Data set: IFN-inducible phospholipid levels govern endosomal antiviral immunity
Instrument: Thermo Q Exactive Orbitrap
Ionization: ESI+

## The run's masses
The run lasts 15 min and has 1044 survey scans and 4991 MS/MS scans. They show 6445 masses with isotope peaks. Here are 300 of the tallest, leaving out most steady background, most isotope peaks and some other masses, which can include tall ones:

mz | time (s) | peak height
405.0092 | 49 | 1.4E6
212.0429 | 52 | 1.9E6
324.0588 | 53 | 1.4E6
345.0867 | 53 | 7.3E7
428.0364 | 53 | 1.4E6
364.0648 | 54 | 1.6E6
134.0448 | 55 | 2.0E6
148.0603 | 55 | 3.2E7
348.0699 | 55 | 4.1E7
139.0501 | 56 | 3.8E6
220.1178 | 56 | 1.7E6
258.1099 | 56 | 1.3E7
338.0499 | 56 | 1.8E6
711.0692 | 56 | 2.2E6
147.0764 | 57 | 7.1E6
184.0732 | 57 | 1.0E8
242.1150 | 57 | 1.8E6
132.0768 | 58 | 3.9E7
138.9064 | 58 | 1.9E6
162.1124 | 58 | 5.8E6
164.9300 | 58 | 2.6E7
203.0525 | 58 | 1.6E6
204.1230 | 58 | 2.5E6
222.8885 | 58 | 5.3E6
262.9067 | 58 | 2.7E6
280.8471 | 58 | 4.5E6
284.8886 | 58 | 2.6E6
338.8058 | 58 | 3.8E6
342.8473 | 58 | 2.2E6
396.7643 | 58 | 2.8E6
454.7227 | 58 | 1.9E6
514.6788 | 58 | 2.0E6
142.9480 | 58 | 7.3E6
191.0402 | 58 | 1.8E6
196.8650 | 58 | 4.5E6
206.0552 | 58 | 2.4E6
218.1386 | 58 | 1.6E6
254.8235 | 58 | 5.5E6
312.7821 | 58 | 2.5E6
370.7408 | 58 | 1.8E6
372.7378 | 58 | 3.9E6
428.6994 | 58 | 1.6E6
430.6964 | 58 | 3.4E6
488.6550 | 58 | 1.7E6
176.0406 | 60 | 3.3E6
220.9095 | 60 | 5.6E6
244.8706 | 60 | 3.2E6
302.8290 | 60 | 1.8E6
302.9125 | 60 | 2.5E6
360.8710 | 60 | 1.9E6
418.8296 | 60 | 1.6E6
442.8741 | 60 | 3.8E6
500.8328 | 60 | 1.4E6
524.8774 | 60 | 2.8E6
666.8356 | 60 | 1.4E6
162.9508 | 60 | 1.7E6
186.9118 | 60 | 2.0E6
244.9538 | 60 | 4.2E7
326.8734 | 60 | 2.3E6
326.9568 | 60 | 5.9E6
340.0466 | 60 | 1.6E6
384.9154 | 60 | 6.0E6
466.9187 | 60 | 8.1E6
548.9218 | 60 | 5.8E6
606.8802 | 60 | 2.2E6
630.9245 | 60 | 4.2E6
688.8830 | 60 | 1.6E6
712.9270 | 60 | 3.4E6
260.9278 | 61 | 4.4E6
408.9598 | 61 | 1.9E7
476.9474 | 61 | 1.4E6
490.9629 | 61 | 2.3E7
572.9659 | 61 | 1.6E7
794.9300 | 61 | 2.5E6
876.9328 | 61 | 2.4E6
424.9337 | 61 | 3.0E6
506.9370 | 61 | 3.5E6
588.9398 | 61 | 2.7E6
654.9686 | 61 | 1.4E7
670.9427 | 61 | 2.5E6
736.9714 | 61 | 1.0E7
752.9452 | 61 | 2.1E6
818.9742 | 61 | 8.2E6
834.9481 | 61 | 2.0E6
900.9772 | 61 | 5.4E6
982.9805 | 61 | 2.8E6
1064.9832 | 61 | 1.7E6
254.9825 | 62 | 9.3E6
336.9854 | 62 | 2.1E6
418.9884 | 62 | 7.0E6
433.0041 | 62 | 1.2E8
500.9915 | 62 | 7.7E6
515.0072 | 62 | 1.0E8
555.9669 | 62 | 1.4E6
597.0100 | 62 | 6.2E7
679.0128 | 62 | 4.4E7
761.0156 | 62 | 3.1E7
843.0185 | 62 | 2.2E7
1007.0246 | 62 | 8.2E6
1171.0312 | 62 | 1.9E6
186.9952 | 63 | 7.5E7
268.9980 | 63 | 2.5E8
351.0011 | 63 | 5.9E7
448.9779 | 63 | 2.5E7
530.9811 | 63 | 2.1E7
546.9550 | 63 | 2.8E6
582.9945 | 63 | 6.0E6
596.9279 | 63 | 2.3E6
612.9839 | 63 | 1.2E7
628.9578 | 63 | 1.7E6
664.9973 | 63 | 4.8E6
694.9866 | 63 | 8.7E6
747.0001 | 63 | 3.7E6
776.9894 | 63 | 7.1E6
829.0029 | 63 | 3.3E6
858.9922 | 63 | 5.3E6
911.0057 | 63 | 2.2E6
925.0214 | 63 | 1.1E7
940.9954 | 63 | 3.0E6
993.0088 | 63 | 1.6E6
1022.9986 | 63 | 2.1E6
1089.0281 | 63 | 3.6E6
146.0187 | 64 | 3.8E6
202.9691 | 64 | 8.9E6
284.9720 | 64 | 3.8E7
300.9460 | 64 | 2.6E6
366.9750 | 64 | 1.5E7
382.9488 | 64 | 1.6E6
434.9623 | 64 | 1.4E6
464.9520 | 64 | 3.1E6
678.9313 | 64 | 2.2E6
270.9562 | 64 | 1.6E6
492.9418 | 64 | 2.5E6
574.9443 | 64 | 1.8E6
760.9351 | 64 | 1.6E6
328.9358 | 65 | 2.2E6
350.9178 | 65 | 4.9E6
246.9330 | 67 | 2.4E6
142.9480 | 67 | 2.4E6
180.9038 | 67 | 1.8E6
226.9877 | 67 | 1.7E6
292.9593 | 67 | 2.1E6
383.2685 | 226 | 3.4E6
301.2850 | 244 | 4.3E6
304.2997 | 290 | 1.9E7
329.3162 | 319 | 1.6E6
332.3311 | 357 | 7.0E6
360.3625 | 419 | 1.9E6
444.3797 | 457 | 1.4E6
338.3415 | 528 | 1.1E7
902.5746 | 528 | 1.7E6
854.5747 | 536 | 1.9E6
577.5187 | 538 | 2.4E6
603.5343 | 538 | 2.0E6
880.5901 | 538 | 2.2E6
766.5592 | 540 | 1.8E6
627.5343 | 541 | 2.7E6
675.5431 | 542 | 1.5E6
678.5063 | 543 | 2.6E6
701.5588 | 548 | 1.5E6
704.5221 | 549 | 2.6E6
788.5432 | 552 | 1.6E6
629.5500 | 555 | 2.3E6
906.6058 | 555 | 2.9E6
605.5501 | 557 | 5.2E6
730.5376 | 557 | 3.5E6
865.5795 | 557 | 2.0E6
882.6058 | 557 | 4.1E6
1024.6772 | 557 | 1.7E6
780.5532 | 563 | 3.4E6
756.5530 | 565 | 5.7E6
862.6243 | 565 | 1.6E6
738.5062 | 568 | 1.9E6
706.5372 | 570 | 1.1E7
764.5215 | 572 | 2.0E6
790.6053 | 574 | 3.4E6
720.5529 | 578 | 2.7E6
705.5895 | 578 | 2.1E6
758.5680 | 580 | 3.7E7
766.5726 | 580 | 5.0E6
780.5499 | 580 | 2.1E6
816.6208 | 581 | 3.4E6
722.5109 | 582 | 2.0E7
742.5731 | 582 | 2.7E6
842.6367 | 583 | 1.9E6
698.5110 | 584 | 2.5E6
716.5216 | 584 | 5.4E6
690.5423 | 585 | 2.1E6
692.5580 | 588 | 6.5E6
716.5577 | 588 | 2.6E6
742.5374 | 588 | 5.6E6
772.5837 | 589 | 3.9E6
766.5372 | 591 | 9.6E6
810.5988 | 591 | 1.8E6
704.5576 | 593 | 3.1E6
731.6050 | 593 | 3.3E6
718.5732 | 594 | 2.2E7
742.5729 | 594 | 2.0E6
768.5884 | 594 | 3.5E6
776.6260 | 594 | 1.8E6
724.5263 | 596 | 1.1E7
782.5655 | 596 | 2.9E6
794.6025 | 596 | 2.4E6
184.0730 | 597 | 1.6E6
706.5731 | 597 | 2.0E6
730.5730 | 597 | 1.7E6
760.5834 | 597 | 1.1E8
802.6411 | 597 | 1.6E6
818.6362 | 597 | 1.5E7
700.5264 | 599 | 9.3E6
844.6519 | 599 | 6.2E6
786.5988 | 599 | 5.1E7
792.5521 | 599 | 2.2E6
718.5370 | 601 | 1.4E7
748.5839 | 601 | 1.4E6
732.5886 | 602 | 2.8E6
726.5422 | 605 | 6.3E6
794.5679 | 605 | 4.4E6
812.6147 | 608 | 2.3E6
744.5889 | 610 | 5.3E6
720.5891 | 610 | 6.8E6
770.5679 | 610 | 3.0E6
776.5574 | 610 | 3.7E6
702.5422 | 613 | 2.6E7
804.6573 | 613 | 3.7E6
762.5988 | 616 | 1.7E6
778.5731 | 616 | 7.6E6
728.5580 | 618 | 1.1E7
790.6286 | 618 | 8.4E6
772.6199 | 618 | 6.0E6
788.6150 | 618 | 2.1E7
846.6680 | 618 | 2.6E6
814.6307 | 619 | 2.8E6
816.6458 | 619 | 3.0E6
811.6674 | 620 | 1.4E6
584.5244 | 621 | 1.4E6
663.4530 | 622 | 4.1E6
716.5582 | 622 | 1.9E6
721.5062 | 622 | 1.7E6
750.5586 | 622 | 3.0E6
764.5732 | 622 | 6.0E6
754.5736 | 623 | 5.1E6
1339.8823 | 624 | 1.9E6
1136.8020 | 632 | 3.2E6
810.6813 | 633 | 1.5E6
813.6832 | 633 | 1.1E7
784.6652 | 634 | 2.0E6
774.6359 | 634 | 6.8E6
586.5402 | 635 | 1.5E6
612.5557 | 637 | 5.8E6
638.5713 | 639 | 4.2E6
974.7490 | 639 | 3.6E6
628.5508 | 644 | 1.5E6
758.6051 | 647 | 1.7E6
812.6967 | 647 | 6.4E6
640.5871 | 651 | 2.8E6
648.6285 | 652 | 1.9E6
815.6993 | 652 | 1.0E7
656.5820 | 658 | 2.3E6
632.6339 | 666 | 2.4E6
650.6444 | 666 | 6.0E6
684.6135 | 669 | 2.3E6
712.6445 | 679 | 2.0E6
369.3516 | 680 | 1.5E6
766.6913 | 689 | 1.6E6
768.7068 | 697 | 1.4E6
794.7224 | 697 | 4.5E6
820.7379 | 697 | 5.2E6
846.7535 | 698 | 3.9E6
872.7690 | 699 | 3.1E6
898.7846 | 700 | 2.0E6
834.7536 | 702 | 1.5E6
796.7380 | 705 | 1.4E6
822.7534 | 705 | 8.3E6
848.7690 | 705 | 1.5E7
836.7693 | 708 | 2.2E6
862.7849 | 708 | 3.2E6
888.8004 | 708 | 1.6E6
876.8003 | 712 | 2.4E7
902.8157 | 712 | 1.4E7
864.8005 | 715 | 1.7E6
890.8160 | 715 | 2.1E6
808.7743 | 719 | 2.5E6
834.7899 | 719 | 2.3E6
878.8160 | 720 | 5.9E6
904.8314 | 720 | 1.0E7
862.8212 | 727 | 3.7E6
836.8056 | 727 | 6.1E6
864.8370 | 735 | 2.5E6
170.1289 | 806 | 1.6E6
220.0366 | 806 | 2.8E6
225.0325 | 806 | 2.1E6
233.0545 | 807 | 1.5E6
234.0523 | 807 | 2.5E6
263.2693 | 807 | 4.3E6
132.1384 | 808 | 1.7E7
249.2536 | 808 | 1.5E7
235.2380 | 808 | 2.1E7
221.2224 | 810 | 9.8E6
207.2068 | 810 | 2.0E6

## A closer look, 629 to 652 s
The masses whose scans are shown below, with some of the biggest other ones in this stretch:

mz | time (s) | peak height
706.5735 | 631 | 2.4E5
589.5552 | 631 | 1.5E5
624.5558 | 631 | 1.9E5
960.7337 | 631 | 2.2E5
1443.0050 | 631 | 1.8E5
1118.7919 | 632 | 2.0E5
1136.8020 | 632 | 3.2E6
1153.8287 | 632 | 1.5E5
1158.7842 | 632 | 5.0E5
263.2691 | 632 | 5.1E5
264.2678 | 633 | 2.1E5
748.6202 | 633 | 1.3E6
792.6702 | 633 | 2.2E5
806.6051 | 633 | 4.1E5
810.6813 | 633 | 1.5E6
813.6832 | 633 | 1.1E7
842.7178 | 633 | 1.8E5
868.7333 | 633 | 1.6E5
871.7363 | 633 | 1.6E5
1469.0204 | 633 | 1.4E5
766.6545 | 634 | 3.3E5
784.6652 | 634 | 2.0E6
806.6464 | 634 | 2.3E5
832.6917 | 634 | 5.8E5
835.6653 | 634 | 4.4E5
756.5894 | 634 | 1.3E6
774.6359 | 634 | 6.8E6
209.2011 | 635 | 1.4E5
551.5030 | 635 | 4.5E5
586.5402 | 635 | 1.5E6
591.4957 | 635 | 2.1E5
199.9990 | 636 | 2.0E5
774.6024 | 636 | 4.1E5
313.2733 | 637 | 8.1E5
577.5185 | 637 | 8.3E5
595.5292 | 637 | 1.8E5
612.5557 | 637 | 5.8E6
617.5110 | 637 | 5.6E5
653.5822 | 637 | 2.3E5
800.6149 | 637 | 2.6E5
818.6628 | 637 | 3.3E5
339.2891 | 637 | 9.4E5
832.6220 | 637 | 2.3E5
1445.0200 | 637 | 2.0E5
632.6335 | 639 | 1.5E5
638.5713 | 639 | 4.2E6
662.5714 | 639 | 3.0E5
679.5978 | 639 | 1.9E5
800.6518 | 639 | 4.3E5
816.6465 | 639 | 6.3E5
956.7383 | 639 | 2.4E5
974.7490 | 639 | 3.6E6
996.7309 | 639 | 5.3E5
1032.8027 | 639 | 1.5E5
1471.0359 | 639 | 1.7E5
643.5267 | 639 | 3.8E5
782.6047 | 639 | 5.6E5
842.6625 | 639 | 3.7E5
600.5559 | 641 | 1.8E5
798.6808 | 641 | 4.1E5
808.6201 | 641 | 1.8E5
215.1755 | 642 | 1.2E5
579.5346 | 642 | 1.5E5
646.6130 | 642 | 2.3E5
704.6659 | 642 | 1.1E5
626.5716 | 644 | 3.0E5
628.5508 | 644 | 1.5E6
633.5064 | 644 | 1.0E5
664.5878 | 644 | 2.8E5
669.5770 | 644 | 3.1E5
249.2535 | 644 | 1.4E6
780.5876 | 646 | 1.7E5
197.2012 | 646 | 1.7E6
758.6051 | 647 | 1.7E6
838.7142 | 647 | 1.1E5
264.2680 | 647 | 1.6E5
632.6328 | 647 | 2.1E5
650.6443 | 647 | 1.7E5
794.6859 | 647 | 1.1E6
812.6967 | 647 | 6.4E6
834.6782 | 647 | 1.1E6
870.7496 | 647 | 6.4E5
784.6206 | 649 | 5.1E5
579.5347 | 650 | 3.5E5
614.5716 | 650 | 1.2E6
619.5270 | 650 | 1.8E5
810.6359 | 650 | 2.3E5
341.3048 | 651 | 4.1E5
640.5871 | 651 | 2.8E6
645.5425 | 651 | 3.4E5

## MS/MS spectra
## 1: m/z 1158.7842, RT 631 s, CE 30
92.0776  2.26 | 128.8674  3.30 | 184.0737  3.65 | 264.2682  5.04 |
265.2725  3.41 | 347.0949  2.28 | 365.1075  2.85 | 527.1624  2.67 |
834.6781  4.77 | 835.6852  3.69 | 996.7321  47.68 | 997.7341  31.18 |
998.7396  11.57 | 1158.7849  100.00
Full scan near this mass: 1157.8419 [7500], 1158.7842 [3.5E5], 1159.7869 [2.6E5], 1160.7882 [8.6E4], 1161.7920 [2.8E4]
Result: Best ion formula, uncertain: C60H113NNaO18+. Class: Sphingolipids.
Fragment ions: 264.2682 C16H35NNa+; 365.1075 C12H22NaO11+; 1158.7849 C60H113NNaO18+ precursor

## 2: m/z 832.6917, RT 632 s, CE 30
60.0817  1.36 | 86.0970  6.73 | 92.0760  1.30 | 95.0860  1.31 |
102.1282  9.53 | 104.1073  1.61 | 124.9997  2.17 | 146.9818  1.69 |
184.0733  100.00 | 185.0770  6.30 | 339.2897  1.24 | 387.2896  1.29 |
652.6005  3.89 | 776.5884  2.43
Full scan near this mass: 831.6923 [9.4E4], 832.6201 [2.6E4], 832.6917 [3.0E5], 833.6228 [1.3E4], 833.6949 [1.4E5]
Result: Low-mass fragments fit 102.1282 C6H16N+, 86.0970 C5H12N+. Formula: undetermined. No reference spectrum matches.

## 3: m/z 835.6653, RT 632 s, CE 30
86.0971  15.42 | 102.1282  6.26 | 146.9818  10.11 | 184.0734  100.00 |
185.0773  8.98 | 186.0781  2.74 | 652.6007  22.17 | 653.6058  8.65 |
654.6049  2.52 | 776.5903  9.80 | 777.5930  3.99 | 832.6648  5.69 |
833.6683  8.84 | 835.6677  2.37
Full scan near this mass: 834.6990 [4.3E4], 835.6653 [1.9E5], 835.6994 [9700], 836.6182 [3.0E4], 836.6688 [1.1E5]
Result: Best ion formula, uncertain: C47H93N2NaO6P+.
Fragment ions: 86.0971 C5H12N+; 102.1282 C6H16N+; 146.9818 C2H5NaO4P+; 835.6677 C47H93N2NaO6P+ precursor

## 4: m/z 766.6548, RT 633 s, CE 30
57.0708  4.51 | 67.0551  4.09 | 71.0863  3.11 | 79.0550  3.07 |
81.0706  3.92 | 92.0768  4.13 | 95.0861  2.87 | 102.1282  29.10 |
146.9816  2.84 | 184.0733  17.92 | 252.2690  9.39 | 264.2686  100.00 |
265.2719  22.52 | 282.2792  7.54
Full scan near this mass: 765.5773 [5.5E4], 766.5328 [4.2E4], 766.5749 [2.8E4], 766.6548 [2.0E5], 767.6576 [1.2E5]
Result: Best ion formula, uncertain: C46H88NO7+.

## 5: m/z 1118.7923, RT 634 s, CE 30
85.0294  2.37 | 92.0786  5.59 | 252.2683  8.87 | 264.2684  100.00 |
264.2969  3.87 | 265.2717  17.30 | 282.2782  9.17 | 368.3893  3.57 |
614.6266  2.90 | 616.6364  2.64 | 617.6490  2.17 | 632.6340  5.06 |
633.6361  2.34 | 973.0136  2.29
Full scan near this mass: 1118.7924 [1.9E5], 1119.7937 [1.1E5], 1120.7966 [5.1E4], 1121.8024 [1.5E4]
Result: Ion formula C60H112NO17+; adduct and structure open. This ion alone may not settle the call.

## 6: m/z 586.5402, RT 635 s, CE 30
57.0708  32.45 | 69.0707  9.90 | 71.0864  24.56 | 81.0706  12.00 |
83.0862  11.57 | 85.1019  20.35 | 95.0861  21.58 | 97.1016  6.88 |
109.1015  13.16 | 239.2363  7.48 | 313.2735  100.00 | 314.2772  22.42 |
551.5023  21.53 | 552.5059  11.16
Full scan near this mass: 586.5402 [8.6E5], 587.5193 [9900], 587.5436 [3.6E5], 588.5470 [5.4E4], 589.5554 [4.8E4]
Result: The fragments point to diacylglycerol: DG 16:0_16:0, C35H68O5, [M+NH4]+. The spectrum gives chain length, not branching or attachment site.
Fragment ions: 57.0708 C4H9+; 69.0707 C5H9+; 71.0864 C5H11+; 81.0706 C6H9+; 83.0862 C6H11+; 85.1019 C6H13+; 95.0861 C7H11+; 97.1016 C7H13+; 109.1015 C8H13+

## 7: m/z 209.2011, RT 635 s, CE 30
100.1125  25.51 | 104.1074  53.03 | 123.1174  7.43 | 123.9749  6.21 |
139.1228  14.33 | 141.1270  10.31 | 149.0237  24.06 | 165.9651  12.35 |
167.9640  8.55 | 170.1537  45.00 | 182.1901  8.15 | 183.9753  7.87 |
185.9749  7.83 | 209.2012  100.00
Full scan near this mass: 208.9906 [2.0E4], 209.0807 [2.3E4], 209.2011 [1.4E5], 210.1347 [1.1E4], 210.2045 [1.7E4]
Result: Best ion formula, uncertain: C13H25N2+. This spectrum alone may not be enough to confirm it. Some main peaks are unassigned, so the spectrum may be mixed.

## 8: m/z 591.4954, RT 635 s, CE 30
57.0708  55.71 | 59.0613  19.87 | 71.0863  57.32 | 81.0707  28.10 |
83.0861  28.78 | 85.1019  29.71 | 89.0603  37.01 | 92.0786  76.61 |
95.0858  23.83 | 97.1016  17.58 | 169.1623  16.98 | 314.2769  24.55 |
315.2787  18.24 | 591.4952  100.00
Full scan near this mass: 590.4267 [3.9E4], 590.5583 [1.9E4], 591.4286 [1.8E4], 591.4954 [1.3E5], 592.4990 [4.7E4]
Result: Comes out with scan 6, and the two masses fit one molecule, C35H68O5, as [M+NH4]+ there and [M+Na]+ here. So this ion is probably C35H68NaO5+.
Fragment ions: 57.0708 C4H9+; 71.0863 C5H11+; 81.0707 C6H9+; 83.0861 C6H11+; 85.1019 C6H13+; 95.0858 C7H11+; 97.1016 C7H13+; 591.4952 C35H68NaO5+ precursor

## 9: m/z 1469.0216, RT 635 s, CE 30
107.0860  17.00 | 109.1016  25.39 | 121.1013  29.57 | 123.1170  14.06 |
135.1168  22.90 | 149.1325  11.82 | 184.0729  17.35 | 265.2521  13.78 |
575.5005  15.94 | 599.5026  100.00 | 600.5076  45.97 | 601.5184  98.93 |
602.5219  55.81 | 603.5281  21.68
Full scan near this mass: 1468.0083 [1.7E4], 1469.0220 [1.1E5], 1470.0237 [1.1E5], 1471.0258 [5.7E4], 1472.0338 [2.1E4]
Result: Low-mass fragments fit 123.1170 C9H15+, 121.1013 C9H13+, 109.1016 C8H13+, 107.0860 C8H11+. Formula: undetermined. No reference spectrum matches.

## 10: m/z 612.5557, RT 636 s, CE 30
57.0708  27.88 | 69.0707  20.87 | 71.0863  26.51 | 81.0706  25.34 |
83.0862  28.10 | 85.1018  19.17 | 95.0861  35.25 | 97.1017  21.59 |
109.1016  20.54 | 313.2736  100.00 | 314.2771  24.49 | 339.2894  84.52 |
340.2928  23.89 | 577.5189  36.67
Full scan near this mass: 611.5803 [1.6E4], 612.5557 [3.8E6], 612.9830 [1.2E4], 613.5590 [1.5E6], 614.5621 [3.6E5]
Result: Level 3: DG 16:0_18:1 | C37H70O5 | [M+NH4]+. Double-bond positions are not determined.
Fragment ions: 57.0708 C4H9+; 69.0707 C5H9+; 71.0863 C5H11+; 81.0706 C6H9+; 83.0862 C6H11+; 85.1018 C6H13+; 95.0861 C7H11+; 97.1017 C7H13+; 109.1016 C8H13+

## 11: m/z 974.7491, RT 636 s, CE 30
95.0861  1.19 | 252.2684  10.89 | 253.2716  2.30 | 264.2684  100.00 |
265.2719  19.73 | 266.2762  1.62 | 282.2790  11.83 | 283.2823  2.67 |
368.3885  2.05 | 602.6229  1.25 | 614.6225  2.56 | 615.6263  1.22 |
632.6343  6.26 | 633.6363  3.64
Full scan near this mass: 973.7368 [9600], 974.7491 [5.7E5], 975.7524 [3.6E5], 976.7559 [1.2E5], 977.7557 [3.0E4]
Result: Best ion formula, uncertain: C54H104NO13+. This ion alone may not settle the call.

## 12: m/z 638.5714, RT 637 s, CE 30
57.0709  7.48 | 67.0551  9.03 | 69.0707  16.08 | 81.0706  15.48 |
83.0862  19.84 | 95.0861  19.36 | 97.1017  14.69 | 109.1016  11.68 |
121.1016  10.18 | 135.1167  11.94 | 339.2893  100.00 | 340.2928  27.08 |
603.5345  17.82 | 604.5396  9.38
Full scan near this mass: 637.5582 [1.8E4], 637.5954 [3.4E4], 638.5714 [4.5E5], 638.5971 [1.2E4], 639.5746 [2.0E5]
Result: DG 18:1_18:1, C39H72O5, [M+NH4]+; diacylglycerol by its class-specific fragments. Double-bond positions are not determined.
Fragment ions: 57.0709 C4H9+; 67.0551 C5H7+; 69.0707 C5H9+; 81.0706 C6H9+; 83.0862 C6H11+; 95.0861 C7H11+; 97.1017 C7H13+; 109.1016 C8H13+; 121.1016 C9H13+; 135.1167 C10H15+

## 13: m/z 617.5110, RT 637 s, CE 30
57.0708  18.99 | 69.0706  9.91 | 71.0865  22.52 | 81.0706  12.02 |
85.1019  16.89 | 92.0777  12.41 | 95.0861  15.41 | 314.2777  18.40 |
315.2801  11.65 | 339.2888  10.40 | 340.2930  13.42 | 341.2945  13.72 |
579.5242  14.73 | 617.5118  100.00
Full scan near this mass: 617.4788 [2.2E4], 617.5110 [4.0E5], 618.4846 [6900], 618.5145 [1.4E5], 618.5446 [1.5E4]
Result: Appears at about the same time as scan 10, and the two masses fit one molecule, C37H70O5, as [M+NH4]+ there and [M+Na]+ here. That would make the ion C37H70NaO5+.
Fragment ions: 57.0708 C4H9+; 69.0706 C5H9+; 71.0865 C5H11+; 81.0706 C6H9+; 85.1019 C6H13+; 95.0861 C7H11+; 339.2888 C19H40NaO3+; 617.5118 C37H70NaO5+ precursor

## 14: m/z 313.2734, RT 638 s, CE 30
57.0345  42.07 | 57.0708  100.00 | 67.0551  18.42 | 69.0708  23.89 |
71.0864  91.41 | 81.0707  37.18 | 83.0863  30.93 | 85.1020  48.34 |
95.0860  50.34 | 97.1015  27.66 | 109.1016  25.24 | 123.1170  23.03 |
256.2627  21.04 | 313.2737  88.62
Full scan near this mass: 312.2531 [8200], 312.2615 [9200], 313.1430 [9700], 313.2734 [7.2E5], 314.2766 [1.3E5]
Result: Probably MG 16:0, C19H38O4, as [M+H-H2O]+.
Fragment ions: 57.0345 C3H5O+; 57.0708 C4H9+; 67.0551 C5H7+; 69.0708 C5H9+; 71.0864 C5H11+; 81.0707 C6H9+; 83.0863 C6H11+; 85.1020 C6H13+; 95.0860 C7H11+; 97.1015 C7H13+; 109.1016 C8H13+; 123.1170 C9H15+; 313.2737 C19H37O3+ precursor

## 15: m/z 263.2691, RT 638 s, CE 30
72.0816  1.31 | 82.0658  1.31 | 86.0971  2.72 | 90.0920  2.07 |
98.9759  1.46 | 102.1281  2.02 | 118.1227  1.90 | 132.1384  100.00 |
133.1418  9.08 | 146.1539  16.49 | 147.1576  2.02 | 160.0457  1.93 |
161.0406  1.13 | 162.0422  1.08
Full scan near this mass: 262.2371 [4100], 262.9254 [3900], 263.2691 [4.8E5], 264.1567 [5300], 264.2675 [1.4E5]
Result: Best ion formula, uncertain: C14H35N2O2+. Class: Organonitrogen compounds. This ion alone may not settle the call.
Fragment ions: 132.1384 C7H18NO+; 146.1539 C8H20NO+

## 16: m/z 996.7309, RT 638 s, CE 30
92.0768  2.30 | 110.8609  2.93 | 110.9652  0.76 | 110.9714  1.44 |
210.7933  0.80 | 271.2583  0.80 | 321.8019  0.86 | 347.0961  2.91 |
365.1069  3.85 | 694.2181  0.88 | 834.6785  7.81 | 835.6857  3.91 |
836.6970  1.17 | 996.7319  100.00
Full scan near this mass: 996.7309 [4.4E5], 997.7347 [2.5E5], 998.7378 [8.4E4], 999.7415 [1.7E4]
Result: Best ion formula, uncertain: C54H103NNaO13+.

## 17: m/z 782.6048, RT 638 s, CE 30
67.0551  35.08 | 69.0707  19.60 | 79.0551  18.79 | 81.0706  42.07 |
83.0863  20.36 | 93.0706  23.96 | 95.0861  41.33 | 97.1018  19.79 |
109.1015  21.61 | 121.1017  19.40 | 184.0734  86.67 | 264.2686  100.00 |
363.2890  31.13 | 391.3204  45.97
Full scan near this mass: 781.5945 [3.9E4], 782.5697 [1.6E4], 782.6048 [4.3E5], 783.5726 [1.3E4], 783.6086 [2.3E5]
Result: Ion formula C45H85NO7P+; adduct and structure open. Class: Glycerophospholipids.
Fragment ions: 67.0551 C5H7+; 69.0707 C5H9+; 79.0551 C6H7+; 81.0706 C6H9+; 83.0863 C6H11+; 93.0706 C7H9+; 95.0861 C7H11+; 97.1018 C7H13+; 109.1015 C8H13+; 121.1017 C9H13+; 184.0734 C5H15NO4P+

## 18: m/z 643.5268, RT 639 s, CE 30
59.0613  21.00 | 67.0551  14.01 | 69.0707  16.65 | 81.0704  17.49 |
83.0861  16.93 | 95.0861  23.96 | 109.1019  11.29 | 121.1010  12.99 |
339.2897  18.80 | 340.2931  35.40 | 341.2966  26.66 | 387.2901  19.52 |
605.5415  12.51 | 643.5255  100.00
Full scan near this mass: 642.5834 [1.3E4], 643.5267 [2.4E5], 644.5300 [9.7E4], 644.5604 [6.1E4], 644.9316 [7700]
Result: Elutes with scan 12, and together they fit one molecule, C39H72O5, as [M+NH4]+ there and [M+Na]+ here. Without that clue: Low-mass fragments fit 109.1019 C8H13+, 95.0861 C7H11+, 83.0861 C6H11+, 81.0704 C6H9+, 67.0551 C5H7+. Formula: undetermined. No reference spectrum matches.

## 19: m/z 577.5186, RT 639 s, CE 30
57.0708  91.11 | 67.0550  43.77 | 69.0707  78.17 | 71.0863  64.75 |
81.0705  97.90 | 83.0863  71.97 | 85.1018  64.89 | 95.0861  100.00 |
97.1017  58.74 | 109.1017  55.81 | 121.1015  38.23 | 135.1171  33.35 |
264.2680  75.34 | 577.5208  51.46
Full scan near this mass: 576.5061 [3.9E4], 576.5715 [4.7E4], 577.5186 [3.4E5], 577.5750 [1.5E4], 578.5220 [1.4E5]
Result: Comes out with scan 10, and the two masses fit one molecule, C37H70O5, as [M+NH4]+ there and [M+H-H2O]+ here. That would make the ion C37H69O4+.
Fragment ions: 57.0708 C4H9+; 67.0550 C5H7+; 69.0707 C5H9+; 71.0863 C5H11+; 81.0705 C6H9+; 83.0863 C6H11+; 85.1018 C6H13+; 95.0861 C7H11+; 97.1017 C7H13+; 109.1017 C8H13+; 121.1015 C9H13+; 135.1171 C10H15+; 577.5208 C37H69O4+ precursor

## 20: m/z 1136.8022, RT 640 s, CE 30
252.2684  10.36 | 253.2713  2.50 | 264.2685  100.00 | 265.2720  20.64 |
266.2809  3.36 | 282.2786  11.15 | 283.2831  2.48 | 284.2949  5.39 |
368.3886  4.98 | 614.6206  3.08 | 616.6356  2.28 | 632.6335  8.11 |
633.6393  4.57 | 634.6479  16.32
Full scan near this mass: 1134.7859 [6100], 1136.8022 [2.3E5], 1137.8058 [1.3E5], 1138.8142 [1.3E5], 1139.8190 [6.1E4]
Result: Appears at about the same time as scan 1, and the two masses fit one molecule, C60H113NO18, as [M+Na]+ there and [M+H]+ here. That would make the ion C60H114NO18+.

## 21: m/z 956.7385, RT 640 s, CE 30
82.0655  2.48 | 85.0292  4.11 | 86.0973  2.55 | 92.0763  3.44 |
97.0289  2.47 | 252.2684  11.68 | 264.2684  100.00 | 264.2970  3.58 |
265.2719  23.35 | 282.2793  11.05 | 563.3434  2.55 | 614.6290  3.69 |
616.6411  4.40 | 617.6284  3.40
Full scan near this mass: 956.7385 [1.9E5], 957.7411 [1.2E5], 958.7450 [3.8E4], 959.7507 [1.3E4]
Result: Ion formula C54H102NO12+; adduct and structure open.

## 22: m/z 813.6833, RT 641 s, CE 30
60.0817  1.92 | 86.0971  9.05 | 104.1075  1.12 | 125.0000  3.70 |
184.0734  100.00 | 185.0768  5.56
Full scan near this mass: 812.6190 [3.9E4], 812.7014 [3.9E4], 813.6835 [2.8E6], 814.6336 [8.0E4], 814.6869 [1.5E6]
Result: sphingomyelin; SM 42:2;O2; C47H93N2O6P; [M+H]+. Sum composition; the individual chains are not resolved.
Fragment ions: 86.0971 C5H12N+; 184.0734 C5H15NO4P+

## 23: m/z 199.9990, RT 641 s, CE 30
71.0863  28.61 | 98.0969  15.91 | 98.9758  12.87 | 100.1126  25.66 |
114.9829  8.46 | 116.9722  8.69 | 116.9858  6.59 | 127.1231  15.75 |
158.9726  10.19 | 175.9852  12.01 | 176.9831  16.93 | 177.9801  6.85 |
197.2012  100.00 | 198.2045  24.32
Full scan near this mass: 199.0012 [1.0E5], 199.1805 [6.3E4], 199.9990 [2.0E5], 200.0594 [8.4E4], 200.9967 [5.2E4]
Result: Formula: undetermined. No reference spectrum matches.

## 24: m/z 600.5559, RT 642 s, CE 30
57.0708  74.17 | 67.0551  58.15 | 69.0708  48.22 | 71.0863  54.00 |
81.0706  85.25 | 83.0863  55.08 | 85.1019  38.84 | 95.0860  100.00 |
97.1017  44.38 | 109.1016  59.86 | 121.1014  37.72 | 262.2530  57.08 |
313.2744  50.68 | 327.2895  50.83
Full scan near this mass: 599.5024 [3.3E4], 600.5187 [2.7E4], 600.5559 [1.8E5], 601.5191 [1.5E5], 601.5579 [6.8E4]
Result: Best ion formula, uncertain: C36H74NO5+.
Fragment ions: 57.0708 C4H9+; 67.0551 C5H7+; 69.0708 C5H9+; 71.0863 C5H11+; 81.0706 C6H9+; 83.0863 C6H11+; 85.1019 C6H13+; 95.0860 C7H11+; 97.1017 C7H13+; 109.1016 C8H13+; 121.1014 C9H13+; 313.2744 C19H37O3+

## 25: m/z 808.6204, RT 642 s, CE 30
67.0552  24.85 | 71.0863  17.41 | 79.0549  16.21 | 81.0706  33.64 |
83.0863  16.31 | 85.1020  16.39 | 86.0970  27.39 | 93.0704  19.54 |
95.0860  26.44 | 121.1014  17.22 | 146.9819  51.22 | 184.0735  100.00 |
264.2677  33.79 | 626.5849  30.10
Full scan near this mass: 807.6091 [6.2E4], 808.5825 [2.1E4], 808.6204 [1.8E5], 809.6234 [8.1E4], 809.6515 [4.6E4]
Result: Best ion formula, uncertain: C47H87NO7P+.
Fragment ions: 67.0552 C5H7+; 71.0863 C5H11+; 79.0549 C6H7+; 81.0706 C6H9+; 83.0863 C6H11+; 85.1020 C6H13+; 86.0970 C5H12N+; 93.0704 C7H9+; 95.0860 C7H11+; 121.1014 C9H13+; 184.0735 C5H15NO4P+

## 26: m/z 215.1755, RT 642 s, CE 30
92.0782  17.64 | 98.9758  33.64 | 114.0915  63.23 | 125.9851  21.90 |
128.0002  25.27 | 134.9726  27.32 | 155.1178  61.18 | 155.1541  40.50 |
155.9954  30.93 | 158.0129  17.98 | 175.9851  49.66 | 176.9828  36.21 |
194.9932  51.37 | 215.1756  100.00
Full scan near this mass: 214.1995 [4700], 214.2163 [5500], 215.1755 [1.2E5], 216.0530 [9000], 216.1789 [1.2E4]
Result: Best ion formula, uncertain: C11H23N2O2+. This spectrum alone may not be enough to confirm it. Some main peaks are unassigned, so the spectrum may be mixed.

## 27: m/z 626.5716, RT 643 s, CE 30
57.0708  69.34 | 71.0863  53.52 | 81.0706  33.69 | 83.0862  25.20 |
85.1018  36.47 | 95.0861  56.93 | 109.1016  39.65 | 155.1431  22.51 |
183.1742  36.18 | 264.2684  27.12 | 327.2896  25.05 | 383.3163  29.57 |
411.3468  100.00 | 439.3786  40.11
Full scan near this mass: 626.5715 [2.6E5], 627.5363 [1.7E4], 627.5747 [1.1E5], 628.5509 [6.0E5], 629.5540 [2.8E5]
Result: diacylglycerol; DG 17:0_18:1; C38H72O5; [M+NH4]+. Chain lengths come from the fragments; sn-positions and double-bond positions are open.
Fragment ions: 57.0708 C4H9+; 71.0863 C5H11+; 81.0706 C6H9+; 83.0862 C6H11+; 85.1018 C6H13+; 95.0861 C7H11+; 109.1016 C8H13+; 155.1431 C10H19O+; 183.1742 C12H23O+; 327.2896 C20H39O3+; 383.3163 C23H43O4+; 439.3786 C27H51O4+

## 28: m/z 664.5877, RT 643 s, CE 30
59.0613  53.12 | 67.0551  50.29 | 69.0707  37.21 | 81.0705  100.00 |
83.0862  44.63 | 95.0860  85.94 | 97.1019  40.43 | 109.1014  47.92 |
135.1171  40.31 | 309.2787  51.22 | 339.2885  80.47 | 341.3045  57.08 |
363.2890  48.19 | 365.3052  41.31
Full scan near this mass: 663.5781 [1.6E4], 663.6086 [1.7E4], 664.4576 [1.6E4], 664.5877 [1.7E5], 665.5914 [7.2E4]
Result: Best ion formula, uncertain: C41H78NO5+.
Fragment ions: 67.0551 C5H7+; 69.0707 C5H9+; 81.0705 C6H9+; 83.0862 C6H11+; 95.0860 C7H11+; 97.1019 C7H13+; 109.1014 C8H13+; 135.1171 C10H15+

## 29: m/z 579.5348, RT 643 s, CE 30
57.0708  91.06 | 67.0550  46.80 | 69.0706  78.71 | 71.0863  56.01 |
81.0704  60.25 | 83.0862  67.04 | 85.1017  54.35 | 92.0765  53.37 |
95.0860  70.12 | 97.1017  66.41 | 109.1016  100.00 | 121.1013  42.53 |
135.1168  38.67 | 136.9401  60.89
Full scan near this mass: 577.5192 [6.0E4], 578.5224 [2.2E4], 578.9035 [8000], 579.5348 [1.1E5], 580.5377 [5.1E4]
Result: C37H71O4+; most likely C37H72O5 as [M+H-H2O]+. No structure assigned. Class: Glycerolipids. This scan alone may not settle the call.
Fragment ions: 57.0708 C4H9+; 67.0550 C5H7+; 69.0706 C5H9+; 71.0863 C5H11+; 81.0704 C6H9+; 83.0862 C6H11+; 85.1017 C6H13+; 95.0860 C7H11+; 97.1017 C7H13+; 109.1016 C8H13+; 121.1013 C9H13+; 135.1168 C10H15+

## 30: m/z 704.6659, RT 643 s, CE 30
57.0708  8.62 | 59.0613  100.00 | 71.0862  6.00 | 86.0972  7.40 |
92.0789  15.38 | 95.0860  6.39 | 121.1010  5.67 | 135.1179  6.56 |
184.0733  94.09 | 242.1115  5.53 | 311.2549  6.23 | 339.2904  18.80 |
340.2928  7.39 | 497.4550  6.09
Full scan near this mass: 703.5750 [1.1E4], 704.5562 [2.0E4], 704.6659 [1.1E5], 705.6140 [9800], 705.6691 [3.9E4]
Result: Low-mass fragments fit 135.1179 C10H15+, 95.0860 C7H11+, 86.0972 C5H12N+, 71.0862 C5H11+. Formula: undetermined. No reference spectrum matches.

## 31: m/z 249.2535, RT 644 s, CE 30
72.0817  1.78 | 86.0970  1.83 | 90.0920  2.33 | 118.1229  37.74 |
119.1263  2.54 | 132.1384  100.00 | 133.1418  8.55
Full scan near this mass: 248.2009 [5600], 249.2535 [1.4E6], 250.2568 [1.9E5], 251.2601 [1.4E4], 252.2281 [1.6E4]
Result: Low-mass fragments fit 132.1384 C7H18NO+, 118.1229 C6H16NO+. Formula: undetermined. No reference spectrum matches.

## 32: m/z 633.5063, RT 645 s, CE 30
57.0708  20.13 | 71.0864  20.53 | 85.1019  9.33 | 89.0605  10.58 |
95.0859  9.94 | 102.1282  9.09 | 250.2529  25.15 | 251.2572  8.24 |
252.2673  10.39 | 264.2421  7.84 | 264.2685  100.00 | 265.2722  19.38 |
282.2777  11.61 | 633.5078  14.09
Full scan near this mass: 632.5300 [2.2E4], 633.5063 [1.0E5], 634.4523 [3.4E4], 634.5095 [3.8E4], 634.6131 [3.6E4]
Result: Ion formula C37H70NaO6+; adduct and structure open. This ion alone may not settle the call. Some main peaks are unassigned, so the spectrum may be mixed.

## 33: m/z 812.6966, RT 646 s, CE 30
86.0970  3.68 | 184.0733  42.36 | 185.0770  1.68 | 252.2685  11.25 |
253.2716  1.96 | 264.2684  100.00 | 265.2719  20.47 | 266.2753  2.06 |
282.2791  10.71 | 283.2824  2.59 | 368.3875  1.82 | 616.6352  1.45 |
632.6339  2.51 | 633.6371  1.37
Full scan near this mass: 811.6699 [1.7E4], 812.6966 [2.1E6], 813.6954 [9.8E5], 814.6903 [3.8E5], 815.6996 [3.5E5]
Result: Level 3: HexCer 18:1;O2/24:0 | C48H93NO8 | [M+H]+.

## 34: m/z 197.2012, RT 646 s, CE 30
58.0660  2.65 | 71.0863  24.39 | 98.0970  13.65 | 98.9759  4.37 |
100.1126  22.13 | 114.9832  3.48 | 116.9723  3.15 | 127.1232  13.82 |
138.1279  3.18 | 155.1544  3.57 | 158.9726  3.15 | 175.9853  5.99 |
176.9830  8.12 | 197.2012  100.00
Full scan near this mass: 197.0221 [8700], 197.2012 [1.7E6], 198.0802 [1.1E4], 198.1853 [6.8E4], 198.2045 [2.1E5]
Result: C12H25N2+; most likely C12H24N2 as [M+H]+. No structure assigned.
Fragment ions: 58.0660 C3H8N+; 71.0863 C5H11+; 98.0970 C6H12N+ (loss of C6H13N); 100.1126 C6H14N+ (loss of C6H11N); 127.1232 C7H15N2+ (loss of C5H10); 138.1279 C9H16N+ (loss of C3H9N); 155.1544 C9H19N2+ (loss of C3H6); 197.2012 C12H25N2+ precursor

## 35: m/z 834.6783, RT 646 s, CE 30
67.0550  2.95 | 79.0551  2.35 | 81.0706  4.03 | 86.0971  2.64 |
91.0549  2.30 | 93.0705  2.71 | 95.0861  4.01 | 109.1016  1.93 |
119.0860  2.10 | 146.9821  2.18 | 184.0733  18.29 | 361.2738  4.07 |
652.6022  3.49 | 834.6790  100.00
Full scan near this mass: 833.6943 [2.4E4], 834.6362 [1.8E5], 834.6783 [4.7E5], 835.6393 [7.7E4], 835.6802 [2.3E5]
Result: Elutes with scan 33, and the two masses fit one molecule, C48H93NO8, as [M+H]+ there and [M+Na]+ here. Without that clue: Low-mass fragments fit 119.0860 C9H11+, 109.1016 C8H13+, 95.0861 C7H11+, 93.0705 C7H9+, 91.0549 C7H7+, 86.0971 C5H12N+, 81.0706 C6H9+, 79.0551 C6H7+, 67.0550 C5H7+. Formula: undetermined. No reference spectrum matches.

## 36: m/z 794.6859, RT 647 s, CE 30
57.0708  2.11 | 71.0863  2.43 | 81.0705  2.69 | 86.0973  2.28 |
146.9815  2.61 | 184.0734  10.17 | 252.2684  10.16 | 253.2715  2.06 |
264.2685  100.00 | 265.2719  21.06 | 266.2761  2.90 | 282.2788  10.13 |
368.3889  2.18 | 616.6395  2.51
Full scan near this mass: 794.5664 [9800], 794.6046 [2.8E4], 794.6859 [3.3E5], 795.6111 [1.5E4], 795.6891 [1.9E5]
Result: Ion formula C48H92NO7+; adduct and structure open.

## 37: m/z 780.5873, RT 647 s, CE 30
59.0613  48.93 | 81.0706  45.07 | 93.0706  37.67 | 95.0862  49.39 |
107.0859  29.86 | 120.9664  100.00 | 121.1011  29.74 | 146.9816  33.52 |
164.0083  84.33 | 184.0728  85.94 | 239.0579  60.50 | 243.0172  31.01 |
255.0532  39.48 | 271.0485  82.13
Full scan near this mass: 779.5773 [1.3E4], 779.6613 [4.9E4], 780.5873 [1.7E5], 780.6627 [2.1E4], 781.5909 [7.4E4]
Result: Best ion formula, uncertain: C43H84NNaO7P+. Class: Glycerophospholipids. This ion alone may not settle the call.
Fragment ions: 81.0706 C6H9+; 93.0706 C7H9+; 95.0862 C7H11+; 107.0859 C8H11+; 121.1011 C9H13+; 146.9816 C2H5NaO4P+; 164.0083 C2H8NNaO4P+

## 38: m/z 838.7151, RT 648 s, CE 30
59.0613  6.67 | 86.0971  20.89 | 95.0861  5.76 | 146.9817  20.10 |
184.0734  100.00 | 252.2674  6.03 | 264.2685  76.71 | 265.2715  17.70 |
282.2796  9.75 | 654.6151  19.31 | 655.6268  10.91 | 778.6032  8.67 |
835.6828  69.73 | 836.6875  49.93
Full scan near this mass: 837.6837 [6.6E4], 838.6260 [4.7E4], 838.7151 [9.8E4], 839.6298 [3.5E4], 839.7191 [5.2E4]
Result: Fragments are those of a hexosylceramide. Mass fits HexCer 18:1;O2/26:1, C50H95NO8, as [M+H]+. Double-bond positions are not determined.
Fragment ions: 95.0861 C7H11+; 282.2796 C18H36NO+; 655.6268 C41H83O5+

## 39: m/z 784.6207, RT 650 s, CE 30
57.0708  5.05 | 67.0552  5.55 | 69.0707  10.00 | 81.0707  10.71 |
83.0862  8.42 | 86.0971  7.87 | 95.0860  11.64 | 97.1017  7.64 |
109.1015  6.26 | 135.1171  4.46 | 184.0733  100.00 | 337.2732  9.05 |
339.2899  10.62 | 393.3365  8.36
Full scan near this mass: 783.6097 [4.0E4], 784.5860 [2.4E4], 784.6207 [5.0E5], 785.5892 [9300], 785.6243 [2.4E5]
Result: Best ion formula, uncertain: C45H87NO7P+. Class: Glycerophospholipids.
Fragment ions: 57.0708 C4H9+; 67.0552 C5H7+; 69.0707 C5H9+; 81.0707 C6H9+; 83.0862 C6H11+; 86.0971 C5H12N+; 95.0860 C7H11+; 97.1017 C7H13+; 109.1015 C8H13+; 135.1171 C10H15+; 184.0733 C5H15NO4P+; 339.2899 C21H39O3+

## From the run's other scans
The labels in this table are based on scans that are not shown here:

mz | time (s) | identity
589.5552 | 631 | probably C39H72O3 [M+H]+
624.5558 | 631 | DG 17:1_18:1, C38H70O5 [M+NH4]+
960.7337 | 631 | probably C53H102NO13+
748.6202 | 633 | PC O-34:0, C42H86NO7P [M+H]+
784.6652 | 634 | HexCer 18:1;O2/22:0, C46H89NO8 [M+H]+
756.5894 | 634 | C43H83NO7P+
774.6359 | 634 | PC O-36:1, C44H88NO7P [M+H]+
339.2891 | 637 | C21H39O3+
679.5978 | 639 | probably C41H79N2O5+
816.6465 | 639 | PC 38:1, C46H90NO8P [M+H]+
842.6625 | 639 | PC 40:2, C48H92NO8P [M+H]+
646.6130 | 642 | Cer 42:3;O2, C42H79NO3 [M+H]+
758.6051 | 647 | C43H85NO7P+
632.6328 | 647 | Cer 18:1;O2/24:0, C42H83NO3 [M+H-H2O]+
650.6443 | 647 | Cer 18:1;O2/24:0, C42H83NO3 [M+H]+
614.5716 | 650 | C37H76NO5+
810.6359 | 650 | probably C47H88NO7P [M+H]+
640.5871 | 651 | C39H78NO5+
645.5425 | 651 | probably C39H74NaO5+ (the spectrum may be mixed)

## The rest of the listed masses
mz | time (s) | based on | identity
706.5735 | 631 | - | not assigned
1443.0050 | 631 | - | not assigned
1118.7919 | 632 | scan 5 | probably C60H112NO17+
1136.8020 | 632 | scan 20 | tentatively C60H114NO18+, which with 1158.7842 and 1153.8287 fits [M+H]+ of C60H113NO18
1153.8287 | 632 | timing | probably [M+NH4]+ of the molecule that gives 1136.8020 (tentatively C60H113NO18)
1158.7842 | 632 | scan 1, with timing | probably [M+Na]+ of the molecule that gives 1136.8020 (tentatively C60H113NO18)
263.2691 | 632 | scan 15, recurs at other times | tentatively C14H35N2O2+ (perhaps background, or a peak's tail)
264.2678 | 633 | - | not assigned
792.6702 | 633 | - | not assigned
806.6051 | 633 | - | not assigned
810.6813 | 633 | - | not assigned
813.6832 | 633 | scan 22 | SM 42:2;O2, C47H93N2O6P [M+H]+
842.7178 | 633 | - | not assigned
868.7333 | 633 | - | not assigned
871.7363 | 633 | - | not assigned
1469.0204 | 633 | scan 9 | not assigned
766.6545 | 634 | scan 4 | tentatively C46H88NO7+
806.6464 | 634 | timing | probably [M+Na]+ of the molecule that gives 784.6652 (HexCer 18:1;O2/22:0)
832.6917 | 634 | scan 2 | not assigned
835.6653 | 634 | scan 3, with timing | probably [M+Na]+ of the molecule that gives 813.6832 (SM 42:2;O2)
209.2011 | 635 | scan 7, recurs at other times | tentatively C13H25N2+ (the spectrum may be mixed) (perhaps background, or a peak's tail)
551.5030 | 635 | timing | probably [M+H-H2O]+ of the molecule that gives 586.5402 (DG 16:0_16:0)
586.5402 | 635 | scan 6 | DG 16:0_16:0, C35H68O5 [M+NH4]+
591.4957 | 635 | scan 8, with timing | probably [M+Na]+ of the molecule that gives 586.5402 (DG 16:0_16:0)
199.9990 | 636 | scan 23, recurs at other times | not assigned (perhaps background, or a peak's tail)
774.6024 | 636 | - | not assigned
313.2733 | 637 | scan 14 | likely MG 16:0, C19H38O4 [M+H-H2O]+
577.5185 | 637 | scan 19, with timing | probably [M+H-H2O]+ of the molecule that gives 612.5557 (DG 16:0_18:1)
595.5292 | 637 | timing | probably [M+H]+ of the molecule that gives 612.5557 (DG 16:0_18:1)
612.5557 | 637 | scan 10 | DG 16:0_18:1, C37H70O5 [M+NH4]+
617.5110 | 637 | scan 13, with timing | probably [M+Na]+ of the molecule that gives 612.5557 (DG 16:0_18:1)
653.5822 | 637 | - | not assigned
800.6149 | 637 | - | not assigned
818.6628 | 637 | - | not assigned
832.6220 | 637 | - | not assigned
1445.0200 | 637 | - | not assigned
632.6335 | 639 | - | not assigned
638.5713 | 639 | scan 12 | DG 18:1_18:1, C39H72O5 [M+NH4]+
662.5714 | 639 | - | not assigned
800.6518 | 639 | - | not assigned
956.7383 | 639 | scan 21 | probably C54H102NO12+
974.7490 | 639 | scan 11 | tentatively C54H104NO13+
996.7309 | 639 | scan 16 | tentatively C54H103NNaO13+
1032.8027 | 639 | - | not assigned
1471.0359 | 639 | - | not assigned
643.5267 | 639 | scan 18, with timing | probably [M+Na]+ of the molecule that gives 638.5713 (DG 18:1_18:1)
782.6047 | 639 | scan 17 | C45H85NO7P+
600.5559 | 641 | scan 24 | tentatively C36H74NO5+
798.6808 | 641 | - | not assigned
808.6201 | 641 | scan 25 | tentatively C47H87NO7P+
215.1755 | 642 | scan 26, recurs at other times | tentatively C11H23N2O2+ (the spectrum may be mixed) (perhaps background, or a peak's tail)
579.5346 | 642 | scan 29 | probably C37H72O5 [M+H-H2O]+
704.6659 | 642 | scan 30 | not assigned
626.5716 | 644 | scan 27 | DG 17:0_18:1, C38H72O5 [M+NH4]+
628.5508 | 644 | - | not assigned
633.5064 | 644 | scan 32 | probably C37H70NaO6+ (the spectrum may be mixed)
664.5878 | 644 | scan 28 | tentatively C41H78NO5+
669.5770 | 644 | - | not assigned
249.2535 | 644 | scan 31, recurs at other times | not assigned (perhaps background, or a peak's tail)
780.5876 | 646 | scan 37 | tentatively C43H84NNaO7P+
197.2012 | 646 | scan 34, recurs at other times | probably C12H24N2 [M+H]+ (perhaps background, or a peak's tail)
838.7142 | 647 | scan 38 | HexCer 18:1;O2/26:1, C50H95NO8 [M+H]+
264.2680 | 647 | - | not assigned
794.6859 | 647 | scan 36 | probably C48H92NO7+
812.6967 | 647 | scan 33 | HexCer 18:1;O2/24:0, C48H93NO8 [M+H]+
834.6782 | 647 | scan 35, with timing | probably [M+Na]+ of the molecule that gives 812.6967 (HexCer 18:1;O2/24:0)
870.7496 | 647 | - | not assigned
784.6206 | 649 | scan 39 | tentatively C45H87NO7P+
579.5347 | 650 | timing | probably [M+H-H2O]+ of the molecule that gives 614.5716 (C37H72O5)
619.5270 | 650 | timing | probably [M+Na]+ of the molecule that gives 614.5716 (C37H72O5)
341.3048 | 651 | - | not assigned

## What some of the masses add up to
- At 632 s, 3 masses probably come from one molecule, C60H113NO18: 1136.8020 [M+H]+, 1158.7842 [M+Na]+ and 1153.8287 [M+NH4]+.
- At 633 s, 2 masses probably come from one molecule, SM 42:2;O2 (C47H93N2O6P): 813.6832 [M+H]+ and 835.6653 [M+Na]+.
- At 634 s, 2 masses probably come from one molecule, HexCer 18:1;O2/22:0 (C46H89NO8): 784.6652 [M+H]+ and 806.6464 [M+Na]+.
- At 635 s, 3 masses probably come from one molecule, DG 16:0_16:0 (C35H68O5): 586.5402 [M+NH4]+, 591.4957 [M+Na]+ and 551.5030 [M+H-H2O]+.
- At 637 s, 4 masses probably come from one molecule, DG 16:0_18:1 (C37H70O5): 612.5557 [M+NH4]+, 595.5292 [M+H]+, 617.5110 [M+Na]+ and 577.5185 [M+H-H2O]+.
- At 639 s, 2 masses probably come from one molecule, DG 18:1_18:1 (C39H72O5): 638.5713 [M+NH4]+ and 643.5267 [M+Na]+.
- At 647 s, 2 masses probably come from one molecule, HexCer 18:1;O2/24:0 (C48H93NO8): 812.6967 [M+H]+ and 834.6782 [M+Na]+.
- At 650 s, 3 masses probably come from one molecule, C37H72O5: 614.5716 [M+NH4]+, 619.5270 [M+Na]+ and 579.5347 [M+H-H2O]+.